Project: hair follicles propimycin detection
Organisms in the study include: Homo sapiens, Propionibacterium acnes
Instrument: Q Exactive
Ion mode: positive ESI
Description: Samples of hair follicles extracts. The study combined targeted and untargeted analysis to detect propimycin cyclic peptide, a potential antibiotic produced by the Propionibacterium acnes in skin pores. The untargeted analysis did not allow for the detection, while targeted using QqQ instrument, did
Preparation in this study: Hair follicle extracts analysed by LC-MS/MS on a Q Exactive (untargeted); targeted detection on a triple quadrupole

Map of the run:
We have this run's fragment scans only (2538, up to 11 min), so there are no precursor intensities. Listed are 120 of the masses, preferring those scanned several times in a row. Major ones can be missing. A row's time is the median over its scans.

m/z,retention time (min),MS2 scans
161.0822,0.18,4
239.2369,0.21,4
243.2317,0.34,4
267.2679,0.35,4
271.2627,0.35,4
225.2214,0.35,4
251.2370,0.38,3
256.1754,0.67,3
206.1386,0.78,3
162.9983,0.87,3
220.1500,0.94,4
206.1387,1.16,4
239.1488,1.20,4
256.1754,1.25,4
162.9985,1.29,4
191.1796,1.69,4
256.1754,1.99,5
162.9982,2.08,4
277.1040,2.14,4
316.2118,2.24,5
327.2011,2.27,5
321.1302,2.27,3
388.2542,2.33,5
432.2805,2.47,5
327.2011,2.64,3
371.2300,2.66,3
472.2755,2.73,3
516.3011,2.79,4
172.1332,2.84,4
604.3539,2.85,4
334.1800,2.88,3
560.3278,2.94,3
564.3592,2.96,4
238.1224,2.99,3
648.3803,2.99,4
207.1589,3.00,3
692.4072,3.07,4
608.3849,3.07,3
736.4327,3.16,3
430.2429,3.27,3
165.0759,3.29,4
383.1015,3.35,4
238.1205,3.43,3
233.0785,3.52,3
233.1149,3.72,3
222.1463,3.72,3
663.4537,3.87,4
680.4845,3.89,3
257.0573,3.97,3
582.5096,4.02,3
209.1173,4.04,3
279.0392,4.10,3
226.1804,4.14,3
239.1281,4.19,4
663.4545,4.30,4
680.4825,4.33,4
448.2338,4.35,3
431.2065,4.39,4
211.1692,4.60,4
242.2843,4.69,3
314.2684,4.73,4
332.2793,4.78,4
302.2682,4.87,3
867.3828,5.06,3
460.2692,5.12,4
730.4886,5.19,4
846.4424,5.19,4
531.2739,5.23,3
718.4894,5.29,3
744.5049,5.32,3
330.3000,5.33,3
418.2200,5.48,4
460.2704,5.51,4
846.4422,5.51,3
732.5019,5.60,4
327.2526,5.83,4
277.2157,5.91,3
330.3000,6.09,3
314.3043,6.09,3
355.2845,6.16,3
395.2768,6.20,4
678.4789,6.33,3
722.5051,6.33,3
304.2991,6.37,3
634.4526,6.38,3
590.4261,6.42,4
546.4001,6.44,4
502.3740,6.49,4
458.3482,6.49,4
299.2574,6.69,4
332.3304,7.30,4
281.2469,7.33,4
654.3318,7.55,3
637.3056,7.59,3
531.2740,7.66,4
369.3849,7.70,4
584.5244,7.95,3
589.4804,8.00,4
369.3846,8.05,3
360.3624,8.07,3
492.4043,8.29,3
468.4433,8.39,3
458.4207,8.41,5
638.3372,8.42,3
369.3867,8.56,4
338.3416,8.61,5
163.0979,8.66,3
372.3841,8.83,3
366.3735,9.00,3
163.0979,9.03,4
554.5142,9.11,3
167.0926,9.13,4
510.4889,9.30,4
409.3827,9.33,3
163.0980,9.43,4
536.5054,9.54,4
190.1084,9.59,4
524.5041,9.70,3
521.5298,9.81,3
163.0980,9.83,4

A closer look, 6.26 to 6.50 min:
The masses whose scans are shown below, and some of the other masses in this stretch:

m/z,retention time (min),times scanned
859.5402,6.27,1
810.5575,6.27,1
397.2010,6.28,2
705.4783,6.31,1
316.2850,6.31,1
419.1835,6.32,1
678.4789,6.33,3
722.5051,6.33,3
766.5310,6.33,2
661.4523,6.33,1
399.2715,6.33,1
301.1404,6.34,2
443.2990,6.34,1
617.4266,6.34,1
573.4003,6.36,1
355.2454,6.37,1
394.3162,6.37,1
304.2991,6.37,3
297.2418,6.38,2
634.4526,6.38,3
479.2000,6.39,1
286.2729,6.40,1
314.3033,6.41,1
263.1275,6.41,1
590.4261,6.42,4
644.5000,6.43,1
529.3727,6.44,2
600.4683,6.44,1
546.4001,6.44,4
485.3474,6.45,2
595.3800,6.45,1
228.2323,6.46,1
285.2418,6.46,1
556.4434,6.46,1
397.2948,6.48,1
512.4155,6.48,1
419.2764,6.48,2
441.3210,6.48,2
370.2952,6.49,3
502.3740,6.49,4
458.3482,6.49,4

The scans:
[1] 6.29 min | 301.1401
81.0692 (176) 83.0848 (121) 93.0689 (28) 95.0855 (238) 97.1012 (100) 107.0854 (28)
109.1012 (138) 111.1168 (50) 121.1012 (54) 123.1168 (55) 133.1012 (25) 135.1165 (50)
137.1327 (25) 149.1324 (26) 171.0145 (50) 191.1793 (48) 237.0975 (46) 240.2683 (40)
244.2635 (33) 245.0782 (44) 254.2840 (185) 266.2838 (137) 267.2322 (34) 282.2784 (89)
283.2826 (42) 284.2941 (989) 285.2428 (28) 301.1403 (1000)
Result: Ion formula probably C16H22NaO4+. A better scan would help confirm this.

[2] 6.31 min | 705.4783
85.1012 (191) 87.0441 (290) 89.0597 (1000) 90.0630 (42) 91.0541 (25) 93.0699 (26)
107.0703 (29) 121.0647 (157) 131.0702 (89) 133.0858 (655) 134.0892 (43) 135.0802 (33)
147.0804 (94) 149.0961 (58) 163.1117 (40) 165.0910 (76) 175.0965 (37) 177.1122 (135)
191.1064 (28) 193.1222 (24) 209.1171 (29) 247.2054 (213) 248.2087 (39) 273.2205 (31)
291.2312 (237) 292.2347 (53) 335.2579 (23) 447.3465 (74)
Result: Tentatively CCCCCCCCCc1ccc(OCCOCCOCCOCCOCCOCCOCCOCCOCCOCCOCCO)cc1 or a related isomer (C37H68O12, [M+H]+). (p = 0.52).
Assigned peaks:
- 85.1012 C6H13+
- 87.0441 C4H7O2+
- 89.0597 C4H9O2+
- 121.0647 C8H9O+
- 131.0702 C6H11O3+
- 133.0858 C6H13O3+
- 147.0804 C10H11O+
- 149.0961 C10H13O+
- 163.1117 C11H15O+
- 165.0910 C10H13O2+
- 177.1122 C8H17O4+
- 247.2054 C17H27O+
- 291.2312 C19H31O2+
Chance of each structure for C37H68O12 [M+H]+:
- CCCCCCCCCc1ccc(OCCOCCOCCOCCOCCOCCOCCOCCOCCOCCOCCO)cc1: 0.38
- CCCCCCC(C)(C)c1ccc(OCCOCCOCCOCCOCCOCCOCCOCCOCCOCCOCCO)cc1: 0.04
- CCC(C)CCC(CC)c1ccc(OCCOCCOCCOCCOCCOCCOCCOCCOCCOCCOCCO)cc1: 0.03
- other: 0.55

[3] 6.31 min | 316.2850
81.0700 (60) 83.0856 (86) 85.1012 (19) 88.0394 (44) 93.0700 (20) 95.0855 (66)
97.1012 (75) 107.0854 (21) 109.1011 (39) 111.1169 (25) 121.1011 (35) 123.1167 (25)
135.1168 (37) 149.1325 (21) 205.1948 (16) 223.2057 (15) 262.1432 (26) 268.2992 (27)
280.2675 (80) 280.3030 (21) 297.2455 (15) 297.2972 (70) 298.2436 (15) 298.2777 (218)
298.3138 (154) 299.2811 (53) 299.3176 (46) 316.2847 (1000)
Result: Ion formula probably C18H38NO3+.

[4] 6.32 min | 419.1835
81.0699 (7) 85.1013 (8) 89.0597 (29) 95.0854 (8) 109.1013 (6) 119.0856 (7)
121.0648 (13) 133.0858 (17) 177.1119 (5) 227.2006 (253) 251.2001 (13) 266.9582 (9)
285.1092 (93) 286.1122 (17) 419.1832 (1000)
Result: Ion formula probably C24H28NaO5+. Another ion of the same compound would help confirm this.

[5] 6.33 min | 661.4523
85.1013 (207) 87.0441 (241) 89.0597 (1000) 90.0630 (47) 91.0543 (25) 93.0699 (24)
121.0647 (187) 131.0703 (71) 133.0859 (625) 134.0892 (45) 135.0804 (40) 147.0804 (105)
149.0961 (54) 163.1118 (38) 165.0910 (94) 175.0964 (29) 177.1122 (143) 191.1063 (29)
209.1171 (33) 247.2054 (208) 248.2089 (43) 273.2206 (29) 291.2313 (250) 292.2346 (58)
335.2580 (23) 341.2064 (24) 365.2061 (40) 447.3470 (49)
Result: Tentatively CCCCCCCCCc1ccc(OCCOCCOCCOCCOCCOCCOCCOCCOCCOCCO)cc1 or a related isomer (C35H64O11, [M+H]+). (p = 0.52).
Assigned peaks:
- 85.1013 C6H13+
- 87.0441 C4H7O2+
- 89.0597 C4H9O2+
- 121.0647 C8H9O+
- 131.0703 C6H11O3+
- 133.0859 C6H13O3+
- 135.0804 C9H11O+
- 147.0804 C10H11O+
- 149.0961 C10H13O+
- 165.0910 C10H13O2+
- 177.1122 C8H17O4+
- 247.2054 C17H27O+
- 291.2313 C19H31O2+
Chance of each structure for C35H64O11 [M+H]+:
- CCCCCCCCCc1ccc(OCCOCCOCCOCCOCCOCCOCCOCCOCCOCCO)cc1: 0.28
- CC(C)C(C)CC(C)(C)c1ccc(OCCOCCOCCOCCOCCOCCOCCOCCOCCOCCO)cc1: 0.07
- CCCCCCC(C)(C)c1ccc(OCCOCCOCCOCCOCCOCCOCCOCCOCCOCCO)cc1: 0.03
- CCC(C)CCC(CC)c1ccc(OCCOCCOCCOCCOCCOCCOCCOCCOCCOCCO)cc1: 0.03
- CC(C)CCCCCCc1ccc(OCCOCCOCCOCCOCCOCCOCCOCCOCCOCCO)cc1: 0.03
- other: 0.56

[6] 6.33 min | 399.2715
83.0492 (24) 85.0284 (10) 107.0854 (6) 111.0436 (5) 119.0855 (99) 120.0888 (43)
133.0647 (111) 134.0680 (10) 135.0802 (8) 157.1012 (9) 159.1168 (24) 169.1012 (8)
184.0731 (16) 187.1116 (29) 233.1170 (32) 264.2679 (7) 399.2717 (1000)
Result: Tentatively 2-[2-[2-(2-hydroxyethoxy)ethoxy]ethoxy]ethyl dodecanoate, CCCCCCCCCCCC(=O)OCCOCCOCCOCCO or a related isomer (C20H40O6, [M+Na]+). (p = 0.50). Likely class: Fatty Acyls. Another ion of the same compound would help confirm this.
Assigned peaks:
- 83.0492 C5H7O+
- 85.0284 C4H5O2+
- 107.0854 C8H11+
- 111.0436 C6H7O2+
- 119.0855 C9H11+
- 133.0647 C9H9O+
- 135.0802 C9H11O+
- 157.1012 C12H13+
- 159.1168 C12H15+
- 169.1012 C13H13+
- 187.1116 C13H15O+
- 399.2717 C20H40NaO6+ (precursor)

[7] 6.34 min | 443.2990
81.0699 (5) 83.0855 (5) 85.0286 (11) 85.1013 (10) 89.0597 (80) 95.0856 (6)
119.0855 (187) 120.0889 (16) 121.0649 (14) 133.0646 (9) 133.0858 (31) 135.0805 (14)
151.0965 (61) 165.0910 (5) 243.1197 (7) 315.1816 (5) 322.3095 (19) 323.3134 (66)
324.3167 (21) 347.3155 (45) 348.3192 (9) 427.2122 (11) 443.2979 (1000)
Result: Fragments with one fitting formula: 135.0805 C9H11O+, 121.0649 C8H9O+, 119.0855 C9H11+, 89.0597 C4H9O2+, 85.1013 C6H13+, 85.0286 C4H5O2+.

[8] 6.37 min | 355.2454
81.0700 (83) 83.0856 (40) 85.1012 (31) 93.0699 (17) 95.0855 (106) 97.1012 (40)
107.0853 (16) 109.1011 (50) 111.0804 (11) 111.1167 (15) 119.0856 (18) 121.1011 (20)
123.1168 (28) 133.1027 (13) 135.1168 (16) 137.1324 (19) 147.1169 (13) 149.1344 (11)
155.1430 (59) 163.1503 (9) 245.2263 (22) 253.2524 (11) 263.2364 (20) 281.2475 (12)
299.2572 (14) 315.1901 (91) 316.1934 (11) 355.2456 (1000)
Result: Ion C20H35O5+, likely [M+H]+ of C20H34O5; structure open. (p = 0.80).
Assigned peaks:
- 81.0700 C6H9+
- 83.0856 C6H11+
- 85.1012 C6H13+
- 93.0699 C7H9+
- 95.0855 C7H11+
- 97.1012 C7H13+
- 107.0853 C8H11+
- 109.1011 C8H13+
- 111.0804 C7H11O+
- 111.1167 C8H15+
- 119.0856 C9H11+
- 137.1324 C10H17+
- 147.1169 C11H15+
- 155.1430 C10H19O+
- 245.2263 C18H29+
- 253.2524 C17H33O+
- 263.2364 C18H31O+ (C2H4O4 lost)
- 281.2475 C18H33O2+ (C2H2O3 lost)
- 299.2572 C18H35O3+ (C2O2 lost)
- 355.2456 C20H35O5+ (precursor)

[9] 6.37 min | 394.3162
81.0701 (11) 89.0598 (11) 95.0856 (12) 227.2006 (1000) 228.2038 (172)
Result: Appears at about the same time as scan 6, and the two masses fit one molecule, C20H40O6, as [M+Na]+ there and [M+NH4]+ here. The ion is then C20H44NO6+.

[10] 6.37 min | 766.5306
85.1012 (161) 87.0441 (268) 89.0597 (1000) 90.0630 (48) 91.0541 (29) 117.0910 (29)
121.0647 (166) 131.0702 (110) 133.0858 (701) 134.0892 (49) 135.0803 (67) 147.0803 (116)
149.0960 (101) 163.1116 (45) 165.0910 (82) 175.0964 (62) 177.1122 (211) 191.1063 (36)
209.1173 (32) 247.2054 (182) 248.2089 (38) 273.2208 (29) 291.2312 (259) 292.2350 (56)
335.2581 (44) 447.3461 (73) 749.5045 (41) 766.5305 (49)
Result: Tentatively CCCCCCCCCc1ccc(OCCOCCOCCOCCOCCOCCOCCOCCOCCOCCOCCOCCO)cc1 or a related isomer (C39H72O13, [M+NH4]+). (p = 0.52).
Assigned peaks:
- 85.1012 C6H13+
- 87.0441 C4H7O2+
- 89.0597 C4H9O2+
- 121.0647 C8H9O+
- 131.0702 C6H11O3+
- 133.0858 C6H13O3+
- 135.0803 C9H11O+
- 147.0803 C10H11O+
- 149.0960 C10H13O+
- 163.1116 C11H15O+
- 165.0910 C10H13O2+
- 175.0964 C8H15O4+
- 177.1122 C8H17O4+
- 247.2054 C17H27O+
- 291.2312 C19H31O2+
- 335.2581 C21H35O3+
- 749.5045 C39H73O13+ (NH3 lost)
- 766.5305 C39H76NO13+ (precursor)
Chance of each structure for C39H72O13 [M+NH4]+:
- CCCCCCCCCc1ccc(OCCOCCOCCOCCOCCOCCOCCOCCOCCOCCOCCOCCO)cc1: 0.33
- CCCCCCC(C)(C)c1ccc(OCCOCCOCCOCCOCCOCCOCCOCCOCCOCCOCCOCCO)cc1: 0.04
- other: 0.63

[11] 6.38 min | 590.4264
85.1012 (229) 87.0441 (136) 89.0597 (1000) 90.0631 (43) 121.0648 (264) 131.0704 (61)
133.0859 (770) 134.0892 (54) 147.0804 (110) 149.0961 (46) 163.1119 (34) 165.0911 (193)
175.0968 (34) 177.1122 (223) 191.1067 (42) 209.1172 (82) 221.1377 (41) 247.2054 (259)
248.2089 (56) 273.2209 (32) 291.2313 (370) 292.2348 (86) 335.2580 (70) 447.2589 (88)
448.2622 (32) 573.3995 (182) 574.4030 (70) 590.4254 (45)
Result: Tentatively CCCCCCCCCc1ccc(OCCOCCOCCOCCOCCOCCOCCOCCO)cc1 or a related isomer (C31H56O9, [M+NH4]+). (p = 0.52).
Assigned peaks:
- 85.1012 C6H13+
- 87.0441 C4H7O2+
- 121.0648 C8H9O+
- 131.0704 C6H11O3+
- 147.0804 C10H11O+
- 149.0961 C10H13O+
- 165.0911 C10H13O2+
- 191.1067 C12H15O2+
- 209.1172 C12H17O3+
- 247.2054 C17H27O+
- 291.2313 C19H31O2+
- 447.2589 C22H39O9+
- 573.3995 C31H57O9+ (NH3 lost)
- 590.4254 C31H60NO9+ (precursor)
Chance of each structure for C31H56O9 [M+NH4]+:
- CCCCCCCCCc1ccc(OCCOCCOCCOCCOCCOCCOCCOCCO)cc1: 0.30
- CCCCCCC(C)(C)c1ccc(OCCOCCOCCOCCOCCOCCOCCOCCO)cc1: 0.20
- other: 0.50

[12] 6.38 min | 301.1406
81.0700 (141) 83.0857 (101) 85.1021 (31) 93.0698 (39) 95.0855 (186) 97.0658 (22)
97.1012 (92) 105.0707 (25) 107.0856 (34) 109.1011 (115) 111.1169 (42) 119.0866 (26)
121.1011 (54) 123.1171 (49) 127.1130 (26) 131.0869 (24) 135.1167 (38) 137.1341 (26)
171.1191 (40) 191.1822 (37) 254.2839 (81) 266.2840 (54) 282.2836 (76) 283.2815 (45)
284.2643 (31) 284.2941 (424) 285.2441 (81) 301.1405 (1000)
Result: Ion C16H22NaO4+, likely [M+Na]+ of C16H22O4; structure open.

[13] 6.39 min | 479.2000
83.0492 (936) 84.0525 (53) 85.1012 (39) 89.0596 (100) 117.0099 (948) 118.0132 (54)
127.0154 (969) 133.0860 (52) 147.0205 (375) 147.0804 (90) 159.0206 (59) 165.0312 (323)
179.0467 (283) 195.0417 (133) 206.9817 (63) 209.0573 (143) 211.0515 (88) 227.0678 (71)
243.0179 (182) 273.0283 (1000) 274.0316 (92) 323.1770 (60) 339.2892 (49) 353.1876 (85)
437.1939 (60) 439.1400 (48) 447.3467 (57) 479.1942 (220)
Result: Fragments with one fitting formula: 89.0596 C4H9O2+, 83.0492 C5H7O+.

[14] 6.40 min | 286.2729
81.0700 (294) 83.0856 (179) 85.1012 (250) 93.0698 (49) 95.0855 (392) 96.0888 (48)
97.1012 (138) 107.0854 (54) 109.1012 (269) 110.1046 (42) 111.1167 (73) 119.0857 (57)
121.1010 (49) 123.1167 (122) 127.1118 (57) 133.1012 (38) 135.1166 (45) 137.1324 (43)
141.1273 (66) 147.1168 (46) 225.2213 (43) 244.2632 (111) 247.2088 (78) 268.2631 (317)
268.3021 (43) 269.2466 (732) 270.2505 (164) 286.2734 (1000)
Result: [M+H]+ of C17H35NO2; probably Pentadecanoyl Ethanolamide, CCCCCCCCCCCCCCC(=O)NCCO or a near isomer. (p = 0.79).
Assigned peaks:
- 81.0700 C6H9+
- 83.0856 C6H11+
- 85.1012 C6H13+
- 93.0698 C7H9+
- 95.0855 C7H11+
- 97.1012 C7H13+
- 107.0854 C8H11+
- 109.1012 C8H13+
- 111.1167 C8H15+
- 119.0857 C9H11+
- 127.1118 C8H15O+
- 133.1012 C10H13+
- 137.1324 C10H17+
- 141.1273 C9H17O+
- 147.1168 C11H15+
- 225.2213 C15H29O+ (C2H7NO lost)
- 244.2632 C15H34NO+ (C2H2O lost)
- 268.2631 C17H34NO+ (H2O lost)
- 269.2466 C17H33O2+ (NH3 lost)
- 286.2734 C17H36NO2+ (precursor)
Chance of each structure for C17H35NO2 [M+H]+:
- Pentadecanoyl Ethanolamide, CCCCCCCCCCCCCCC(=O)NCCO: 0.10
- other: 0.90

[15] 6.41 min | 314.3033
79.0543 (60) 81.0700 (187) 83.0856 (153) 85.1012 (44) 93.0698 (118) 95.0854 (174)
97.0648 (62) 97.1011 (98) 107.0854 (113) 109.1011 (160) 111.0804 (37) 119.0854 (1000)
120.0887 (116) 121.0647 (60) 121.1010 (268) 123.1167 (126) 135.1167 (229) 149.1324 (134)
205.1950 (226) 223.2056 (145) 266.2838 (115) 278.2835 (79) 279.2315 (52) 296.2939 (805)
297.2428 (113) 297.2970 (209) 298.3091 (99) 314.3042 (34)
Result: Ion C19H40NO2+, likely [M+H]+ of C19H39NO2; structure open. A better scan would help confirm this. (p = 0.72).
Assigned peaks:
- 79.0543 C6H7+
- 81.0700 C6H9+
- 83.0856 C6H11+
- 85.1012 C6H13+
- 93.0698 C7H9+
- 95.0854 C7H11+
- 97.0648 C6H9O+
- 97.1011 C7H13+
- 107.0854 C8H11+
- 109.1011 C8H13+
- 119.0854 C9H11+
- 149.1324 C11H17+
- 266.2838 C18H36N+ (CH4O2 lost)
- 278.2835 C19H36N+ (2 H2O lost)
- 296.2939 C19H38NO+ (H2O lost)
- 314.3042 C19H40NO2+ (precursor)

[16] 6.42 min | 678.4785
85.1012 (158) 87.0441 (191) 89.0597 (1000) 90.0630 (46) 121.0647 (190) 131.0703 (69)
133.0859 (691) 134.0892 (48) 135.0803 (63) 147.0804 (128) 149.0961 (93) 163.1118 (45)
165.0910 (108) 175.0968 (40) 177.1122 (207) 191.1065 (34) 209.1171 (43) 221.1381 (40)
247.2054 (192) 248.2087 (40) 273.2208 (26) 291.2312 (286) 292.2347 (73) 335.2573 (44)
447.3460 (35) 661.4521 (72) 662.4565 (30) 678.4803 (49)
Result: Comes out with scan 5, and the two masses fit one molecule, C35H64O11, as [M+H]+ there and [M+NH4]+ here. Tentatively CCCCCCCCCc1ccc(OCCOCCOCCOCCOCCOCCOCCOCCOCCOCCO)cc1 or a related isomer (C35H64O11, [M+NH4]+). (p = 0.52).
Assigned peaks:
- 85.1012 C6H13+
- 87.0441 C4H7O2+
- 89.0597 C4H9O2+
- 121.0647 C8H9O+
- 131.0703 C6H11O3+
- 133.0859 C6H13O3+
- 135.0803 C9H11O+
- 147.0804 C10H11O+
- 149.0961 C10H13O+
- 163.1118 C11H15O+
- 165.0910 C10H13O2+
- 177.1122 C8H17O4+
- 209.1171 C12H17O3+
- 247.2054 C17H27O+
- 291.2312 C19H31O2+
- 335.2573 C21H35O3+
- 661.4521 C35H65O11+ (NH3 lost)
- 678.4803 C35H68NO11+ (precursor)
Chance of each structure for C35H64O11 [M+NH4]+:
- CCCCCCCCCc1ccc(OCCOCCOCCOCCOCCOCCOCCOCCOCCOCCO)cc1: 0.18
- CCCCCCC(C)(C)c1ccc(OCCOCCOCCOCCOCCOCCOCCOCCOCCOCCO)cc1: 0.14
- CC(C)CC(C)CC(C)c1ccc(OCCOCCOCCOCCOCCOCCOCCOCCOCCOCCO)cc1: 0.06
- other: 0.62

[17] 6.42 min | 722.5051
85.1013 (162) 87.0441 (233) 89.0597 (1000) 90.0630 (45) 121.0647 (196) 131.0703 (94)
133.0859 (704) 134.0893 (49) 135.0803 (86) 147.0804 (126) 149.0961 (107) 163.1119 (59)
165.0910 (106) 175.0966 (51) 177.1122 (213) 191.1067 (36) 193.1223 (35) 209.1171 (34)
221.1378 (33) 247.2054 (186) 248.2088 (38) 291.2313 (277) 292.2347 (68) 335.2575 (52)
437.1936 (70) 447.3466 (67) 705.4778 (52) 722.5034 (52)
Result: Elutes with scan 2, and together they fit one molecule, C37H68O12, as [M+H]+ there and [M+NH4]+ here. Tentatively CCCCCCCCCc1ccc(OCCOCCOCCOCCOCCOCCOCCOCCOCCOCCOCCO)cc1 or a related isomer (C37H68O12, [M+NH4]+). (p = 0.52).
Assigned peaks:
- 85.1013 C6H13+
- 87.0441 C4H7O2+
- 89.0597 C4H9O2+
- 121.0647 C8H9O+
- 131.0703 C6H11O3+
- 133.0859 C6H13O3+
- 135.0803 C9H11O+
- 147.0804 C10H11O+
- 149.0961 C10H13O+
- 163.1119 C11H15O+
- 165.0910 C10H13O2+
- 175.0966 C8H15O4+
- 177.1122 C8H17O4+
- 247.2054 C17H27O+
- 291.2313 C19H31O2+
- 335.2575 C21H35O3+
- 705.4778 C37H69O12+ (NH3 lost)
- 722.5034 C37H72NO12+ (precursor)
Chance of each structure for C37H68O12 [M+NH4]+:
- CCCCCCCCCc1ccc(OCCOCCOCCOCCOCCOCCOCCOCCOCCOCCOCCO)cc1: 0.34
- CCCCCCC(C)(C)c1ccc(OCCOCCOCCOCCOCCOCCOCCOCCOCCOCCOCCO)cc1: 0.09
- CCC(C)CCC(CC)c1ccc(OCCOCCOCCOCCOCCOCCOCCOCCOCCOCCOCCO)cc1: 0.04
- other: 0.53

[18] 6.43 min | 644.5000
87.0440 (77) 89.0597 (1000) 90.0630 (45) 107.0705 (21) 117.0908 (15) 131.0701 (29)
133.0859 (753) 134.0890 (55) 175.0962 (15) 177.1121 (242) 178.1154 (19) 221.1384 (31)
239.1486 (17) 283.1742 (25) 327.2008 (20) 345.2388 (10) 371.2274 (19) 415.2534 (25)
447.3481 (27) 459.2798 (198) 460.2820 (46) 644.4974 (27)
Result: Fragments with one fitting formula: 89.0597 C4H9O2+, 87.0440 C4H7O2+.

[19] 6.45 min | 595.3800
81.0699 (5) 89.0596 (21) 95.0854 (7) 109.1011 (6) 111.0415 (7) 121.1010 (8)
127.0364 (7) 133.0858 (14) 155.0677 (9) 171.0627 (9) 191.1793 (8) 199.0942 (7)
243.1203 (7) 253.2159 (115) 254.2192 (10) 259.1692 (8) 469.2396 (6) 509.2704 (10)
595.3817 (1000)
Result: Appears at about the same time as scan 11, and together they fit one molecule, C31H56O9, as [M+NH4]+ there and [M+Na]+ here. Tentatively CCCCCCCCCc1ccc(OCCOCCOCCOCCOCCOCCOCCOCCO)cc1 or a related isomer (C31H56O9, [M+Na]+). Another ion of the same compound would help confirm this. (p = 0.50).
Assigned peaks:
- 81.0699 C6H9+
- 95.0854 C7H11+
- 109.1011 C8H13+
- 111.0415 C4H8NaO2+
- 127.0364 C4H8NaO3+
- 155.0677 C6H12NaO3+
- 171.0627 C6H12NaO4+
- 191.1793 C14H23+
- 199.0942 C8H16NaO4+
- 243.1203 C10H20NaO5+
- 253.2159 C16H29O2+
- 259.1692 C17H23O2+
- 469.2396 C22H38NaO9+
- 509.2704 C25H42NaO9+ (C6H14 lost)
- 595.3817 C31H56NaO9+ (precursor)

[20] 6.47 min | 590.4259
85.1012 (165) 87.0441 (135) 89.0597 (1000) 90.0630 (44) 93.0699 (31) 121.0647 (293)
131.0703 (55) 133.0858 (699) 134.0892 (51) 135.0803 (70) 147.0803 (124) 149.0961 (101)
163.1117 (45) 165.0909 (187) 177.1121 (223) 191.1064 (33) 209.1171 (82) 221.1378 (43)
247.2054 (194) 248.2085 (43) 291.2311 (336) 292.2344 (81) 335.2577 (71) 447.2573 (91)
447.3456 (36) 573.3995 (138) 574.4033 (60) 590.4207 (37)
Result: Tentatively CCCCCCCCCc1ccc(OCCOCCOCCOCCOCCOCCOCCOCCO)cc1 or a related isomer (C31H56O9, [M+NH4]+). (p = 0.52).
Assigned peaks:
- 85.1012 C6H13+
- 87.0441 C4H7O2+
- 121.0647 C8H9O+
- 131.0703 C6H11O3+
- 135.0803 C9H11O+
- 147.0803 C10H11O+
- 149.0961 C10H13O+
- 163.1117 C11H15O+
- 165.0909 C10H13O2+
- 209.1171 C12H17O3+
- 247.2054 C17H27O+
- 291.2311 C19H31O2+
- 447.2573 C22H39O9+
- 573.3995 C31H57O9+ (NH3 lost)
- 590.4207 C31H60NO9+ (precursor)
Chance of each structure for C31H56O9 [M+NH4]+:
- CCCCCCCCCc1ccc(OCCOCCOCCOCCOCCOCCOCCOCCO)cc1: 0.30
- CCCCCCC(C)(C)c1ccc(OCCOCCOCCOCCOCCOCCOCCOCCO)cc1: 0.20
- other: 0.50

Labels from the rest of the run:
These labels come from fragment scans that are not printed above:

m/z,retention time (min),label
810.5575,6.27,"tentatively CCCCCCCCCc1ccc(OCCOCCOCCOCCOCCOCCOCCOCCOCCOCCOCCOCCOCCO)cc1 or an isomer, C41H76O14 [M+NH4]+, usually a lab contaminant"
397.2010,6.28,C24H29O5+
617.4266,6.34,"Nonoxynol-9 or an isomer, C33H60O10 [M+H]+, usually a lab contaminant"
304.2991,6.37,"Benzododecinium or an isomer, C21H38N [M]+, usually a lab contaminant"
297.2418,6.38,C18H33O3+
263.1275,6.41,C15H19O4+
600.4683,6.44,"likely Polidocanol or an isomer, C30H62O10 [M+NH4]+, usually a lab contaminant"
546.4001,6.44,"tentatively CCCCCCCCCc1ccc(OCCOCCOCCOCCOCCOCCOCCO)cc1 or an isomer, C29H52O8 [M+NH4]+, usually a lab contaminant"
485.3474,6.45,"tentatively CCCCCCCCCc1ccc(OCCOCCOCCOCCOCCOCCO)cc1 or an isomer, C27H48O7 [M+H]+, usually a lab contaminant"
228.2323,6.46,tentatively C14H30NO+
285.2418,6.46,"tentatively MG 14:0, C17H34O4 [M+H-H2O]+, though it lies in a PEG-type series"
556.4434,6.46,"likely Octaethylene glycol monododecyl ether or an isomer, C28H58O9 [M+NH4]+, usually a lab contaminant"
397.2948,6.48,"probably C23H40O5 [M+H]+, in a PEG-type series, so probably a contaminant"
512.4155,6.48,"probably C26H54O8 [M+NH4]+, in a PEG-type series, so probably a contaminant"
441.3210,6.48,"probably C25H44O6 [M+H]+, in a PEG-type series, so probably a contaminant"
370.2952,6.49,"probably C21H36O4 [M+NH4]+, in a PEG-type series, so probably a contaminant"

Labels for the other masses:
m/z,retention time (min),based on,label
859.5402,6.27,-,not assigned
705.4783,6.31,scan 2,"tentatively CCCCCCCCCc1ccc(OCCOCCOCCOCCOCCOCCOCCOCCOCCOCCOCCO)cc1 or an isomer, C37H68O12 [M+H]+, usually a lab contaminant"
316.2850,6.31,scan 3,tentatively C18H38NO3+
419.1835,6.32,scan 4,tentatively C24H28NaO5+
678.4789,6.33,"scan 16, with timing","probably [M+NH4]+ of the molecule that gives 661.4523 (C35H64O11), usually a lab contaminant"
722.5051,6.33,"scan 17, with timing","probably [M+NH4]+ of the molecule that gives 705.4783 (C37H68O12), usually a lab contaminant"
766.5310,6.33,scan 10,"tentatively CCCCCCCCCc1ccc(OCCOCCOCCOCCOCCOCCOCCOCCOCCOCCOCCOCCO)cc1 or an isomer, C39H72O13 [M+NH4]+, usually a lab contaminant"
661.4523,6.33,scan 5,"tentatively CCCCCCCCCc1ccc(OCCOCCOCCOCCOCCOCCOCCOCCOCCOCCO)cc1 or an isomer, C35H64O11 [M+H]+, usually a lab contaminant"
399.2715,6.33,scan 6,"tentatively 2-[2-[2-(2-hydroxyethoxy)ethoxy]ethoxy]ethyl dodecanoate or an isomer, C20H40O6 [M+Na]+, usually a lab contaminant"
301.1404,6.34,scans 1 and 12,probably C16H22O4 [M+Na]+
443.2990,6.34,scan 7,not assigned
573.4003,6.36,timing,"probably [M+H]+ of the molecule that gives 590.4261 (tentatively CCCCCCCCCc1ccc(OCCOCCOCCOCCOCCOCCOCCOCCO)cc1 or an isomer), usually a lab contaminant"
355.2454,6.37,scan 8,probably C20H34O5 [M+H]+
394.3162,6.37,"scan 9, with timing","probably [M+NH4]+ of the molecule that gives 399.2715 (C20H40O6), usually a lab contaminant"
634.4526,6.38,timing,"probably [M+NH4]+ of the molecule that gives 617.4266 (Nonoxynol-9 or an isomer), usually a lab contaminant"
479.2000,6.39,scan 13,not assigned
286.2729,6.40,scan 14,"likely Pentadecanoyl Ethanolamide or an isomer, C17H35NO2 [M+H]+"
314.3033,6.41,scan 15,probably C19H39NO2 [M+H]+
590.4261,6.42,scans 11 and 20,"tentatively CCCCCCCCCc1ccc(OCCOCCOCCOCCOCCOCCOCCOCCO)cc1 or an isomer, C31H56O9 [M+NH4]+, usually a lab contaminant"
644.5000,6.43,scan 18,not assigned
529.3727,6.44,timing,"probably [M+H]+ of the molecule that gives 546.4001 (tentatively CCCCCCCCCc1ccc(OCCOCCOCCOCCOCCOCCOCCO)cc1 or an isomer), usually a lab contaminant"
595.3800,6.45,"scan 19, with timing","probably [M+Na]+ of the molecule that gives 590.4261 (tentatively CCCCCCCCCc1ccc(OCCOCCOCCOCCOCCOCCOCCOCCO)cc1 or an isomer), usually a lab contaminant"
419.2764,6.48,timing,"probably [M+Na]+ of the molecule that gives 397.2948 (C23H40O5), in a PEG-type series, so probably a contaminant"
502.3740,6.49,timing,"probably [M+NH4]+ of the molecule that gives 485.3474 (tentatively CCCCCCCCCc1ccc(OCCOCCOCCOCCOCCOCCO)cc1 or an isomer), usually a lab contaminant"
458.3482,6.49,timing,"probably [M+NH4]+ of the molecule that gives 441.3210 (C25H44O6), in a PEG-type series, so probably a contaminant"

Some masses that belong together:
- At 6.31 min, 2 masses probably come from one molecule, tentatively CCCCCCCCCc1ccc(OCCOCCOCCOCCOCCOCCOCCOCCOCCOCCOCCO)cc1 or an isomer (C37H68O12), usually a lab contaminant: 705.4783 [M+H]+ and 722.5051 [M+NH4]+.
- At 6.33 min, 2 masses probably come from one molecule, tentatively CCCCCCCCCc1ccc(OCCOCCOCCOCCOCCOCCOCCOCCOCCOCCO)cc1 or an isomer (C35H64O11), usually a lab contaminant: 661.4523 [M+H]+ and 678.4789 [M+NH4]+.
- At 6.33 min, 2 masses probably come from one molecule, tentatively 2-[2-[2-(2-hydroxyethoxy)ethoxy]ethoxy]ethyl dodecanoate or an isomer (C20H40O6), usually a lab contaminant: 399.2715 [M+Na]+ and 394.3162 [M+NH4]+.
- At 6.34 min, 2 masses probably come from one molecule, Nonoxynol-9 or an isomer (C33H60O10), usually a lab contaminant: 617.4266 [M+H]+ and 634.4526 [M+NH4]+.
- At 6.42 min, 3 masses probably come from one molecule, tentatively CCCCCCCCCc1ccc(OCCOCCOCCOCCOCCOCCOCCOCCO)cc1 or an isomer (C31H56O9), usually a lab contaminant: 590.4261 [M+NH4]+, 573.4003 [M+H]+ and 595.3800 [M+Na]+.
- At 6.44 min, 2 masses probably come from one molecule, tentatively CCCCCCCCCc1ccc(OCCOCCOCCOCCOCCOCCOCCO)cc1 or an isomer (C29H52O8), usually a lab contaminant: 546.4001 [M+NH4]+ and 529.3727 [M+H]+.
- At 6.45 min, 2 masses probably come from one molecule, tentatively CCCCCCCCCc1ccc(OCCOCCOCCOCCOCCOCCO)cc1 or an isomer (C27H48O7), usually a lab contaminant: 485.3474 [M+H]+ and 502.3740 [M+NH4]+.
- At 6.48 min, 2 masses probably come from one molecule, C23H40O5, in a PEG-type series, so probably a contaminant: 397.2948 [M+H]+ and 419.2764 [M+Na]+.
- At 6.48 min, 2 masses probably come from one molecule, C25H44O6, in a PEG-type series, so probably a contaminant: 441.3210 [M+H]+ and 458.3482 [M+NH4]+.